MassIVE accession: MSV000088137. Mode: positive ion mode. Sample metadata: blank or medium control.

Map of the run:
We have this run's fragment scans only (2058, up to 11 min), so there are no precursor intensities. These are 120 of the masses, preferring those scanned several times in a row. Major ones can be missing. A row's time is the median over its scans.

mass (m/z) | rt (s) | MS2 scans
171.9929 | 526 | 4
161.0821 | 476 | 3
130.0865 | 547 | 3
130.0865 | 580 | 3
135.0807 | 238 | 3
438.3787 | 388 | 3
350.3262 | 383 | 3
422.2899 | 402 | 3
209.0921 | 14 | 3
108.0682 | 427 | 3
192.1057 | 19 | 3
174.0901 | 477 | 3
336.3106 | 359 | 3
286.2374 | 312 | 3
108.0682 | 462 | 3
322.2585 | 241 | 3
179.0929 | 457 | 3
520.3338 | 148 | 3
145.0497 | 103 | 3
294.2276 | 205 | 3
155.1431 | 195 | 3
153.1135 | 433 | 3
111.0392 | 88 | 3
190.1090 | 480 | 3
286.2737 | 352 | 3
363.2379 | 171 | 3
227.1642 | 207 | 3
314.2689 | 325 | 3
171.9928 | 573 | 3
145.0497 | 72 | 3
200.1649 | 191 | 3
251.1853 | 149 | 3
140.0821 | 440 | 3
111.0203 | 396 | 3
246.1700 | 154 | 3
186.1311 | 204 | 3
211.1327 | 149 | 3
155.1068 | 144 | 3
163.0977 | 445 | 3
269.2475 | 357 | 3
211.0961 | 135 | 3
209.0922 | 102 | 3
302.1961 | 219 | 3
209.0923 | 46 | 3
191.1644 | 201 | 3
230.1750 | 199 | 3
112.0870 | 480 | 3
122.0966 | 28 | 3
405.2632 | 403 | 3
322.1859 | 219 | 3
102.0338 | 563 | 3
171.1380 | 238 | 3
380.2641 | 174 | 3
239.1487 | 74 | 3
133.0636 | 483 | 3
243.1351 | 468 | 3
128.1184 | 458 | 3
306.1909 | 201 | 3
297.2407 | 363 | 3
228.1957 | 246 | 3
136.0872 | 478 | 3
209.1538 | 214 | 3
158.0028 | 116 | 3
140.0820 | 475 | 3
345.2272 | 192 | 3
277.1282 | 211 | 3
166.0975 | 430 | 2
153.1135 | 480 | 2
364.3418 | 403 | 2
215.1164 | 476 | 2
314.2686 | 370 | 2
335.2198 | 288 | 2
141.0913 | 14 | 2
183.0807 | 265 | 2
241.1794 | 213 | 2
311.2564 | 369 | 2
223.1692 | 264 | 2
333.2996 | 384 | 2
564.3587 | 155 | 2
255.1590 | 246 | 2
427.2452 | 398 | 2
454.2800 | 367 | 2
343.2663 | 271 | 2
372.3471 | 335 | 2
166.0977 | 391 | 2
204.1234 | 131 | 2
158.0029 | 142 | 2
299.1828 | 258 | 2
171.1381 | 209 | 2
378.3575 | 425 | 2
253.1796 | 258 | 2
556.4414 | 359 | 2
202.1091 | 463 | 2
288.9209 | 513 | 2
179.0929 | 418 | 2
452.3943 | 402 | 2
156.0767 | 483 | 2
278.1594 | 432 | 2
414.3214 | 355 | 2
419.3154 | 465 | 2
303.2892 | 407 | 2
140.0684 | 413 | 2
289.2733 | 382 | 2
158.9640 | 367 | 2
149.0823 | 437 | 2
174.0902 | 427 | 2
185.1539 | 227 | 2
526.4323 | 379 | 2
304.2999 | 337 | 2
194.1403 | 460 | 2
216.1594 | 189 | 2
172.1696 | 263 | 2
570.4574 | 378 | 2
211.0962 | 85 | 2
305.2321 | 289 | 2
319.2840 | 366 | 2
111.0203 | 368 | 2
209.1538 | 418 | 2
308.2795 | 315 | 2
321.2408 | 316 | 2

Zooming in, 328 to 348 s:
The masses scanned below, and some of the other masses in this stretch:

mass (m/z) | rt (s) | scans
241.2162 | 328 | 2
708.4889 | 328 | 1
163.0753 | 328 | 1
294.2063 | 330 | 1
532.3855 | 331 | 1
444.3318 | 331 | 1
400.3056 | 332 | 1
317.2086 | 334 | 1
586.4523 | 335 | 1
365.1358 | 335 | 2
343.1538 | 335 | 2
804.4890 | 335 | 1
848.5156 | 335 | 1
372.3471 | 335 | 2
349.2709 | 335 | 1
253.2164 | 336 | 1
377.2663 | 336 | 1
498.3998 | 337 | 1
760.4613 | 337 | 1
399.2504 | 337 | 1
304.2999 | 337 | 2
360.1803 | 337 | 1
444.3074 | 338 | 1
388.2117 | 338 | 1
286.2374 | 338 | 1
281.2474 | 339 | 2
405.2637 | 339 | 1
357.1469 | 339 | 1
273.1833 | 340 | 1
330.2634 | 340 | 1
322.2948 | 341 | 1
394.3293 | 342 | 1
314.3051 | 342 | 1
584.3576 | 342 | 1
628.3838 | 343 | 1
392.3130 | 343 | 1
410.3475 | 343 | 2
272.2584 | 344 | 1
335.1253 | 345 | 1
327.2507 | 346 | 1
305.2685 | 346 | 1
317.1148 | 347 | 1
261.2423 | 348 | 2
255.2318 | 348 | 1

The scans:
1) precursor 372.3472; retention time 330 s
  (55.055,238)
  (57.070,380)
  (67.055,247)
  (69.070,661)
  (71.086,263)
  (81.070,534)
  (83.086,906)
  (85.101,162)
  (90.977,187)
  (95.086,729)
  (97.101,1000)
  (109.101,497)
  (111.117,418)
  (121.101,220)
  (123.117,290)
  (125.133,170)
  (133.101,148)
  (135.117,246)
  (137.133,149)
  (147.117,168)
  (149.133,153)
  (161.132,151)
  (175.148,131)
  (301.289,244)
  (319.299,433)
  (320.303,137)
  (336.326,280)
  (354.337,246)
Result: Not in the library, but it fragments like FA 22:1 amide offset by +34.0055 = +H2O2. Ion C22H46NO3+, neutral C22H45NO3. The scaffold is a hypothesis.
Peak formulas, by exact mass:
  149.133 = C11H17+
  137.133 = C10H17+
  135.117 = C10H15+
  125.133 = C9H17+
  123.117 = C9H15+
  121.101 = C9H13+
  111.117 = C8H15+
  109.101 = C8H13+
  97.101 = C7H13+
  95.086 = C7H11+
  85.101 = C6H13+
  83.086 = C6H11+
  81.070 = C6H9+
  71.086 = C5H11+
  69.070 = C5H9+
  67.055 = C5H7+
  57.070 = C4H9+
  55.055 = C4H7+

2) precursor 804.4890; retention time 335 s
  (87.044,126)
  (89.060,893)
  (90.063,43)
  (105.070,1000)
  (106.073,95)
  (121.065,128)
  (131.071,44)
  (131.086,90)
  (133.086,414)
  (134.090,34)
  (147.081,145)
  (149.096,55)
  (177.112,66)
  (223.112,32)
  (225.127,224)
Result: Ion C44H70NO12+, likely [M+NH4]+ of C44H66O12; structure open.
Peak formulas, by exact mass:
  225.127 = C16H17O+
  149.096 = C10H13O+
  147.081 = C10H11O+
  131.086 = C10H11+
  131.071 = C6H11O3+
  121.065 = C8H9O+
  105.070 = C8H9+
  87.044 = C4H7O2+

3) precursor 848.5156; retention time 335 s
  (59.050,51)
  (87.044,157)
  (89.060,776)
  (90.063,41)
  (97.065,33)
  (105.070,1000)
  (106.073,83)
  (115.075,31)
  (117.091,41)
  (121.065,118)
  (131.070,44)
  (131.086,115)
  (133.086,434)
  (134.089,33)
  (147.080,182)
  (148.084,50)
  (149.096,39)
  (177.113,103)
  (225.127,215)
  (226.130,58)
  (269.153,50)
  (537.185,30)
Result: Ion C46H74NO13+, likely [M+NH4]+ of C46H70O13; structure open.
Possible structures for C46H70O13 [M+NH4]+ (probability):
  CC(OCCOCCOCCOCCOCCOCCOCCOCCOCCOCCOCCOCCOc1ccc(C(C)c2ccccc2)cc1)c1ccccc1 (in silico) (11%)
  not listed (89%)
Peak formulas, by exact mass:
  269.153 = C18H21O2+
  225.127 = C16H17O+
  147.080 = C10H11O+
  131.086 = C10H11+
  131.070 = C6H11O3+
  121.065 = C8H9O+
  117.091 = C6H13O2+
  105.070 = C8H9+
  87.044 = C4H7O2+
  59.050 = C3H7O+

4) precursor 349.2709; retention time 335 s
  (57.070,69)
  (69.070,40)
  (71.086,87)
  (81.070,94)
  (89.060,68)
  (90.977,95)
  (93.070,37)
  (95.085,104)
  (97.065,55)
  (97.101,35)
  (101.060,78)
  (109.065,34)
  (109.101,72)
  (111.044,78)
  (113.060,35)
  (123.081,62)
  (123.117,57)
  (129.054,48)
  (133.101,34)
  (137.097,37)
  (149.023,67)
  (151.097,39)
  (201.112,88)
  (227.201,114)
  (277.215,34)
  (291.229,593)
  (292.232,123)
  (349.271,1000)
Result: Fragments with one fitting formula: 151.097 C6H15O4+, 137.097 C9H13O+, 133.101 C10H13+, 129.054 C6H9O3+, 123.117 C9H15+, 113.060 C6H9O2+, 111.044 C6H7O2+, 109.101 C8H13+, 109.065 C7H9O+, 101.060 C5H9O2+, 97.101 C7H13+, 97.065 C6H9O+, 95.085 C7H11+, 93.070 C7H9+, 89.060 C4H9O2+, 81.070 C6H9+, 71.086 C5H11+, 69.070 C5H9+, 57.070 C4H9+. Formula candidates: C20H38NaO3+, score 0.12.

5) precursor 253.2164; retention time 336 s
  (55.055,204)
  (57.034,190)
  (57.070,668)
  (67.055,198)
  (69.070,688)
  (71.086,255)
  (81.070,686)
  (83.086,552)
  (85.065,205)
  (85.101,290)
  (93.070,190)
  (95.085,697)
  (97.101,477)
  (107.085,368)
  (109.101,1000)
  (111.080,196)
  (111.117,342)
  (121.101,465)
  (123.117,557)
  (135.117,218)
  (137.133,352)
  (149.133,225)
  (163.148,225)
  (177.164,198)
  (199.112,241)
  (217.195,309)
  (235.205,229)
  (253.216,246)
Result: Composition C16H29O2+; not identified further. Likely class: Fatty Acyls.
Peak formulas, by exact mass:
  253.216 = C16H29O2+ (precursor)
  235.205 = C16H27O+ (H2O lost)
  217.195 = C16H25+ (2 H2O lost)
  177.164 = C13H21+ (C3H8O2 lost)
  163.148 = C12H19+ (C4H10O2 lost)
  149.133 = C11H17+
  137.133 = C10H17+
  135.117 = C10H15+
  123.117 = C9H15+
  121.101 = C9H13+
  111.117 = C8H15+
  111.080 = C7H11O+
  109.101 = C8H13+
  107.085 = C8H11+
  97.101 = C7H13+
  95.085 = C7H11+
  93.070 = C7H9+
  85.101 = C6H13+
  85.065 = C5H9O+
  83.086 = C6H11+
  81.070 = C6H9+
  71.086 = C5H11+
  69.070 = C5H9+
  67.055 = C5H7+
  57.070 = C4H9+
  57.034 = C3H5O+
  55.055 = C4H7+

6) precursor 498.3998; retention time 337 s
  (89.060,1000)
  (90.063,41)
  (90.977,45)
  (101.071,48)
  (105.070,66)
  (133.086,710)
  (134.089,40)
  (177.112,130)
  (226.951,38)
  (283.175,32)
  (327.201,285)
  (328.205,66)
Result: Tentatively CCCCCCCCCCCOCCOCCOCCOCCOCCOCCOCCO or a related isomer (C25H52O8, [M+NH4]+). Likely class: Organooxygen compounds.
Peak formulas, by exact mass:
  327.201 = C14H31O8+
  177.112 = C8H17O4+
  133.086 = C6H13O3+
  105.070 = C8H9+
  89.060 = C4H9O2+

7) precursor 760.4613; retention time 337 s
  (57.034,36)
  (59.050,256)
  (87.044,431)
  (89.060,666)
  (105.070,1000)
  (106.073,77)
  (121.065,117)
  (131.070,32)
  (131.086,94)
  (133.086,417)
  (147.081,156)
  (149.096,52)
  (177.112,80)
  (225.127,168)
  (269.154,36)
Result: Fragments with one fitting formula: 149.096 C10H13O+, 133.086 C6H13O3+, 131.086 C10H11+, 121.065 C8H9O+, 105.070 C8H9+, 89.060 C4H9O2+, 87.044 C4H7O2+, 59.050 C3H7O+.

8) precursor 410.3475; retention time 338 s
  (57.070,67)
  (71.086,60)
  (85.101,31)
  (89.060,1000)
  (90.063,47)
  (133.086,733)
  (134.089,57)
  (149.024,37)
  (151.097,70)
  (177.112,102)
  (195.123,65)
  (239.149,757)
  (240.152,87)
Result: Ion C21H48NO6+, likely [M+NH4]+ of C21H44O6; structure open. Likely class: Organooxygen compounds.
Possible structures for C21H44O6 [M+NH4]+ (probability):
  2-[2-[2-[2-(2-undecoxyethoxy)ethoxy]ethoxy]ethoxy]ethanol, CCCCCCCCCCCOCCOCCOCCOCCOCCO (43%)
  CCCCCCCCCC(C)OCCOCCOCCOCCOCCO (19%)
  CCCCCCCCC(CC)OCCOCCOCCOCCOCCO (6%)
  not listed (32%)
Peak formulas, by exact mass:
  239.149 = C10H23O6+
  195.123 = C8H19O5+
  151.097 = C6H15O4+
  71.086 = C5H11+
  57.070 = C4H9+

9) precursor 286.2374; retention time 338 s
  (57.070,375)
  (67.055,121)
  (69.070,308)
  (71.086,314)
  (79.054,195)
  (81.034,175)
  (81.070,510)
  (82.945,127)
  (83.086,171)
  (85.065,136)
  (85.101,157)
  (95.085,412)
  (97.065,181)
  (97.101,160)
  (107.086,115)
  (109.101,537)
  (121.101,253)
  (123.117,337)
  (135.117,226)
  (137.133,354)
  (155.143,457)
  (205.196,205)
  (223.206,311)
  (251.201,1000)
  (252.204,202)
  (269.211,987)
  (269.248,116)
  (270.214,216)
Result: Composition C16H32NO3+; not identified further.
Peak formulas, by exact mass:
  269.211 = C16H29O3+ (NH3 lost)
  251.201 = C16H27O2+ (H2O + NH3 lost)
  223.206 = C15H27O+ (CH5NO2 lost)
  205.196 = C15H25+
  155.143 = C10H19O+
  137.133 = C10H17+
  135.117 = C10H15+
  123.117 = C9H15+
  121.101 = C9H13+
  109.101 = C8H13+
  107.086 = C8H11+
  97.101 = C7H13+
  97.065 = C6H9O+
  95.085 = C7H11+
  85.101 = C6H13+
  85.065 = C5H9O+
  83.086 = C6H11+
  81.070 = C6H9+
  81.034 = C5H5O+
  79.054 = C6H7+
  71.086 = C5H11+
  69.070 = C5H9+
  67.055 = C5H7+
  57.070 = C4H9+

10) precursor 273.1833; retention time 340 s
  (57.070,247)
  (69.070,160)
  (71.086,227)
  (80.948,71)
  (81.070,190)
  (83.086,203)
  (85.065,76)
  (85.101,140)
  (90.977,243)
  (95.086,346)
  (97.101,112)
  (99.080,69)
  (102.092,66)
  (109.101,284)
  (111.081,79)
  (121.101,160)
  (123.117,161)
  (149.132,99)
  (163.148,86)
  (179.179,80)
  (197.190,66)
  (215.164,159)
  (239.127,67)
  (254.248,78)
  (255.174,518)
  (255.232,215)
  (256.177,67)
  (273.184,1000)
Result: Losses from the precursor: H2O to 255.174. Fragments with one fitting formula: 163.148 C12H19+, 149.132 C11H17+, 123.117 C9H15+, 121.101 C9H13+, 111.081 C7H11O+, 109.101 C8H13+, 99.080 C6H11O+, 97.101 C7H13+, 95.086 C7H11+, 85.101 C6H13+, 85.065 C5H9O+, 83.086 C6H11+, 81.070 C6H9+, 71.086 C5H11+, 69.070 C5H9+, 57.070 C4H9+.

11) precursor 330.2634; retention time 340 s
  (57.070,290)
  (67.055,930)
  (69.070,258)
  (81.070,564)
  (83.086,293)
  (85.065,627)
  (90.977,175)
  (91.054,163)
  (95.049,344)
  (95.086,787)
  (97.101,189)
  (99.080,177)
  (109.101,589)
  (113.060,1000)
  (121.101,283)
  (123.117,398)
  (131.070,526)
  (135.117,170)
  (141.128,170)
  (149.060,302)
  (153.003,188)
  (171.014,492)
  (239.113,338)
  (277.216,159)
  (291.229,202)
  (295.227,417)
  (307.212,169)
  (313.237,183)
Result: Ion C18H36NO4+, likely [M+NH4]+ of C18H32O4; structure open.
Peak formulas, by exact mass:
  313.237 = C18H33O4+ (NH3 lost)
  295.227 = C18H31O3+ (H2O + NH3 lost)
  277.216 = C18H29O2+ (2 H2O + NH3 lost)
  149.060 = C9H9O2+
  141.128 = C9H17O+
  135.117 = C10H15+
  131.070 = C6H11O3+
  123.117 = C9H15+
  121.101 = C9H13+
  113.060 = C6H9O2+
  109.101 = C8H13+
  99.080 = C6H11O+
  97.101 = C7H13+
  95.086 = C7H11+
  95.049 = C6H7O+
  91.054 = C7H7+
  85.065 = C5H9O+
  83.086 = C6H11+
  81.070 = C6H9+
  69.070 = C5H9+
  67.055 = C5H7+
  57.070 = C4H9+

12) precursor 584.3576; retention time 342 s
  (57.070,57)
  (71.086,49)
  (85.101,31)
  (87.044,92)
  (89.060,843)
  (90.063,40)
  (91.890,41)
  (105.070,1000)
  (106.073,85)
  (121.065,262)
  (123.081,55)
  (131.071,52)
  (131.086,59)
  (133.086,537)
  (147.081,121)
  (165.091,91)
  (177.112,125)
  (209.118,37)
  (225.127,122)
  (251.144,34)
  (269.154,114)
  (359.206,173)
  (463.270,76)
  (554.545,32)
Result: Formula candidates: C34H50NO7+, score 0.83. Assuming C34H50NO7+: peaks explained: 463.270 C26H39O7+, 359.206 C18H31O7+, 269.154 C18H21O2+, 225.127 C16H17O+, 165.091 C10H13O2+, 147.081 C10H11O+, 131.086 C10H11+, 131.071 C6H11O3+, 121.065 C8H9O+, 105.070 C8H9+, 87.044 C4H7O2+, 71.086 C5H11+, 57.070 C4H9+.

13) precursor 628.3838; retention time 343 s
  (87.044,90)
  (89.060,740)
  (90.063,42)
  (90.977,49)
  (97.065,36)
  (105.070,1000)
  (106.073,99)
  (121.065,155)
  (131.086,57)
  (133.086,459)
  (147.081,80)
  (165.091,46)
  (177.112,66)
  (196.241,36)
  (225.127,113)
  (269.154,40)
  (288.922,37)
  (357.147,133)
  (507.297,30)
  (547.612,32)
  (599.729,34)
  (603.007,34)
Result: Formula candidates: C36H54NO8+, score 0.63. Assuming C36H54NO8+: fragment formulas: 225.127 C16H17O+, 165.091 C10H13O2+, 147.081 C10H11O+, 131.086 C10H11+, 121.065 C8H9O+, 105.070 C8H9+, 87.044 C4H7O2+.

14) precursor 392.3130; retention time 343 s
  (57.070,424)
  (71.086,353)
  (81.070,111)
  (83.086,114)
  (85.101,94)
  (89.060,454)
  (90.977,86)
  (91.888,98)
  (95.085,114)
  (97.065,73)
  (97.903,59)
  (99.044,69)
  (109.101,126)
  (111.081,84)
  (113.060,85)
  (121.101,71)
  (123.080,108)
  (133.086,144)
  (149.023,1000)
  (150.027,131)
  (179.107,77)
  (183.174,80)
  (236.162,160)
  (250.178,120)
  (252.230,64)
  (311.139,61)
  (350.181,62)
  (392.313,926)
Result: Fragments with one fitting formula: 133.086 C6H13O3+, 121.101 C9H13+, 113.060 C6H9O2+, 111.081 C7H11O+, 109.101 C8H13+, 99.044 C5H7O2+, 97.065 C6H9O+, 95.085 C7H11+, 89.060 C4H9O2+, 85.101 C6H13+, 83.086 C6H11+, 81.070 C6H9+, 71.086 C5H11+, 57.070 C4H9+.

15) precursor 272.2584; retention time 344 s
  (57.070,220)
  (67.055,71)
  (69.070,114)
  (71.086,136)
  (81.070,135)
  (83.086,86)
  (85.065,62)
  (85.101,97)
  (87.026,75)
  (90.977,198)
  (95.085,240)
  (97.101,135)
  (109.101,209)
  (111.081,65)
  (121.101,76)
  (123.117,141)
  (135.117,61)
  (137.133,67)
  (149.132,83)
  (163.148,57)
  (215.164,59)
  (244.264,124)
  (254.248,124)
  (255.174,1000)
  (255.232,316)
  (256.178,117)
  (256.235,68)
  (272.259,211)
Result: Composition C16H34NO2+; not identified further.
Peak formulas, by exact mass:
  272.259 = C16H34NO2+ (precursor)
  255.232 = C16H31O2+ (NH3 lost)
  254.248 = C16H32NO+ (H2O lost)
  244.264 = C15H34NO+ (CO lost)
  149.132 = C11H17+
  137.133 = C10H17+
  135.117 = C10H15+
  123.117 = C9H15+
  121.101 = C9H13+
  111.081 = C7H11O+
  109.101 = C8H13+
  97.101 = C7H13+
  95.085 = C7H11+
  85.101 = C6H13+
  85.065 = C5H9O+
  83.086 = C6H11+
  81.070 = C6H9+
  71.086 = C5H11+
  69.070 = C5H9+
  67.055 = C5H7+
  57.070 = C4H9+

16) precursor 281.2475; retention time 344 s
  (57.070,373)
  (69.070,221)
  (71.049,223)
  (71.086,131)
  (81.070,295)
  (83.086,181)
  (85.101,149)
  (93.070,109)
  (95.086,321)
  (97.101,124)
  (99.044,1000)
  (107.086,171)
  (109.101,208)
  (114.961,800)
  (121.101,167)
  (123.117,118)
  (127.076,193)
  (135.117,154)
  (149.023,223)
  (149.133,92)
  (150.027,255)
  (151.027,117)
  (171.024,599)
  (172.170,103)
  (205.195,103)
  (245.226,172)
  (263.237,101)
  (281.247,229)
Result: Composition C18H33O2+; not identified further.
Peak formulas, by exact mass:
  281.247 = C18H33O2+ (precursor)
  263.237 = C18H31O+ (H2O lost)
  245.226 = C18H29+ (2 H2O lost)
  205.195 = C15H25+ (C3H8O2 lost)
  149.133 = C11H17+
  135.117 = C10H15+
  127.076 = C7H11O2+
  123.117 = C9H15+
  121.101 = C9H13+
  109.101 = C8H13+
  107.086 = C8H11+
  99.044 = C5H7O2+
  97.101 = C7H13+
  95.086 = C7H11+
  93.070 = C7H9+
  85.101 = C6H13+
  83.086 = C6H11+
  81.070 = C6H9+
  71.086 = C5H11+
  71.049 = C4H7O+
  69.070 = C5H9+
  57.070 = C4H9+

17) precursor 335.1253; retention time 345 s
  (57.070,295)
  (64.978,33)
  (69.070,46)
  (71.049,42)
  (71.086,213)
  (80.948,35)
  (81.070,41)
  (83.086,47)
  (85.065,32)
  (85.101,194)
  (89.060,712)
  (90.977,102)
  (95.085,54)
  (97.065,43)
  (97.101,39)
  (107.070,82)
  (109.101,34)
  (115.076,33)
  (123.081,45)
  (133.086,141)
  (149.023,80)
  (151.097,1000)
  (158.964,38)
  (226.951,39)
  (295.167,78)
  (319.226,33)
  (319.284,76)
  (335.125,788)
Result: Tentative composition C19H20NaO4+. Another ion of the same compound would help confirm this.
Peak formulas, by exact mass:
  335.125 = C19H20NaO4+ (precursor)
  149.023 = C8H5O3+
  107.070 = C4H11O3+
  97.065 = C6H9O+
  95.085 = C7H11+
  85.101 = C6H13+
  83.086 = C6H11+
  81.070 = C6H9+
  71.086 = C5H11+
  71.049 = C4H7O+
  69.070 = C5H9+
  57.070 = C4H9+

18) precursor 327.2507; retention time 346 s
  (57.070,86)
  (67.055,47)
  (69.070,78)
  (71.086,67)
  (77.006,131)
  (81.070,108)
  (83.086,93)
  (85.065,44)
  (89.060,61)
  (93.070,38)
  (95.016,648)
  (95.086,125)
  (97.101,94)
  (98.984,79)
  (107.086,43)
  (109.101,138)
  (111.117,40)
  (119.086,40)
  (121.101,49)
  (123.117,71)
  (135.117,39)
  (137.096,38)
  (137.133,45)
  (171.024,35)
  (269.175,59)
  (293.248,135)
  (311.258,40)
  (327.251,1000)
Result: Composition C17H36NaO4+; not identified further. Another ion of the same compound would help confirm this.

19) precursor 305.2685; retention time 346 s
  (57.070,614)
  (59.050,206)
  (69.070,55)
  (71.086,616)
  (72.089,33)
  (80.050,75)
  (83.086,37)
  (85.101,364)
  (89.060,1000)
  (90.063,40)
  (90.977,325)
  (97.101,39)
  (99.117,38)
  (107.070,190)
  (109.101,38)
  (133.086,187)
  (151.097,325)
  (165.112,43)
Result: Tentatively 2-[2-(2-undecoxyethoxy)ethoxy]ethanol, CCCCCCCCCCCOCCOCCOCCO or a related isomer (C17H36O4, [M+H]+). Likely class: Organooxygen compounds.
Peak formulas, by exact mass:
  165.112 = C7H17O4+
  151.097 = C6H15O4+
  107.070 = C4H11O3+
  85.101 = C6H13+
  71.086 = C5H11+
  69.070 = C5H9+
  59.050 = C3H7O+
  57.070 = C4H9+

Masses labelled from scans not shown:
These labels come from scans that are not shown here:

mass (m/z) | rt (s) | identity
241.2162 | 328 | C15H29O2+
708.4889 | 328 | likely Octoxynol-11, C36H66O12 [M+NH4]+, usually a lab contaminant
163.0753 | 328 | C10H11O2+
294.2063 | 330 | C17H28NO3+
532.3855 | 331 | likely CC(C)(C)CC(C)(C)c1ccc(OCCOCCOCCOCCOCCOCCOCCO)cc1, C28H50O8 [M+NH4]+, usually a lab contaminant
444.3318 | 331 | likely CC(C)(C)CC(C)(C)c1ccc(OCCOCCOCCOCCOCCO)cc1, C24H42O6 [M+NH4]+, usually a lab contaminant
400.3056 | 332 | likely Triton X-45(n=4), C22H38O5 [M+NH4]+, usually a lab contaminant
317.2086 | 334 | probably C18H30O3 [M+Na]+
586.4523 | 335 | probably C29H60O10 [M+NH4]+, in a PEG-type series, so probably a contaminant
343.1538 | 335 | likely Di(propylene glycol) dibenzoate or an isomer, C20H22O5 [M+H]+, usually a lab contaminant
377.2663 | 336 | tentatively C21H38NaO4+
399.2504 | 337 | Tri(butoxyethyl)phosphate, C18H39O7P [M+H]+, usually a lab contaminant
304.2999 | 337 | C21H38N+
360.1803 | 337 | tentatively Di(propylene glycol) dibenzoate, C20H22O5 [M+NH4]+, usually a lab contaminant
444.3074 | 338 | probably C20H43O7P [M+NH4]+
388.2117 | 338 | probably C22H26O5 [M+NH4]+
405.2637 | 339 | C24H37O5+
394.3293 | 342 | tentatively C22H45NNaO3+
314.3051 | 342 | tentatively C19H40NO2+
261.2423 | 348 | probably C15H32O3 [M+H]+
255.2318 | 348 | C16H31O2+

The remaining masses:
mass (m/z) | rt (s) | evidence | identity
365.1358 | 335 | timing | probably [M+Na]+ of the molecule that gives 343.1538 (likely Di(propylene glycol) dibenzoate or an isomer), usually a lab contaminant
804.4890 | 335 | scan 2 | probably C44H66O12 [M+NH4]+
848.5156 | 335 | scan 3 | probably C46H70O13 [M+NH4]+
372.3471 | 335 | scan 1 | C22H46NO3+
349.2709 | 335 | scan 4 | unlabelled
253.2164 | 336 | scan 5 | C16H29O2+
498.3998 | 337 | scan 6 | tentatively CCCCCCCCCCCOCCOCCOCCOCCOCCOCCOCCO or an isomer, C25H52O8 [M+NH4]+, usually a lab contaminant
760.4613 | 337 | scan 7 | unlabelled
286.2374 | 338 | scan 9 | C16H32NO3+
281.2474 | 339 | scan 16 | C18H33O2+
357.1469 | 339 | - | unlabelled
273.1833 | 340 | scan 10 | unlabelled
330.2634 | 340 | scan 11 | probably C18H32O4 [M+NH4]+
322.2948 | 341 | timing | probably [M+NH4]+ of the molecule that gives 305.2685 (tentatively 2-[2-(2-undecoxyethoxy)ethoxy]ethanol or an isomer), usually a lab contaminant
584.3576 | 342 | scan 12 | unlabelled
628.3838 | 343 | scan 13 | unlabelled
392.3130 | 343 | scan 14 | unlabelled
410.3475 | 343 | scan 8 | probably C21H44O6 [M+NH4]+, in a PEG-type series, so probably a contaminant
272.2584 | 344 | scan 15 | C16H34NO2+
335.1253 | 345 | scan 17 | tentatively C19H20NaO4+
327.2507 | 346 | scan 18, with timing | probably [M+Na]+ of the molecule that gives 305.2685 (tentatively 2-[2-(2-undecoxyethoxy)ethoxy]ethanol or an isomer), usually a lab contaminant
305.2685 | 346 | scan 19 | tentatively 2-[2-(2-undecoxyethoxy)ethoxy]ethanol or an isomer, C17H36O4 [M+H]+, usually a lab contaminant
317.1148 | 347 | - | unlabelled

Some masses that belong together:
- At 335 s, 2 masses probably come from one molecule, likely Di(propylene glycol) dibenzoate or an isomer (C20H22O5), usually a lab contaminant: 343.1538 [M+H]+ and 365.1358 [M+Na]+.
- At 346 s, 3 masses probably come from one molecule, tentatively 2-[2-(2-undecoxyethoxy)ethoxy]ethanol or an isomer (C17H36O4), usually a lab contaminant: 305.2685 [M+H]+, 327.2507 [M+Na]+ and 322.2948 [M+NH4]+.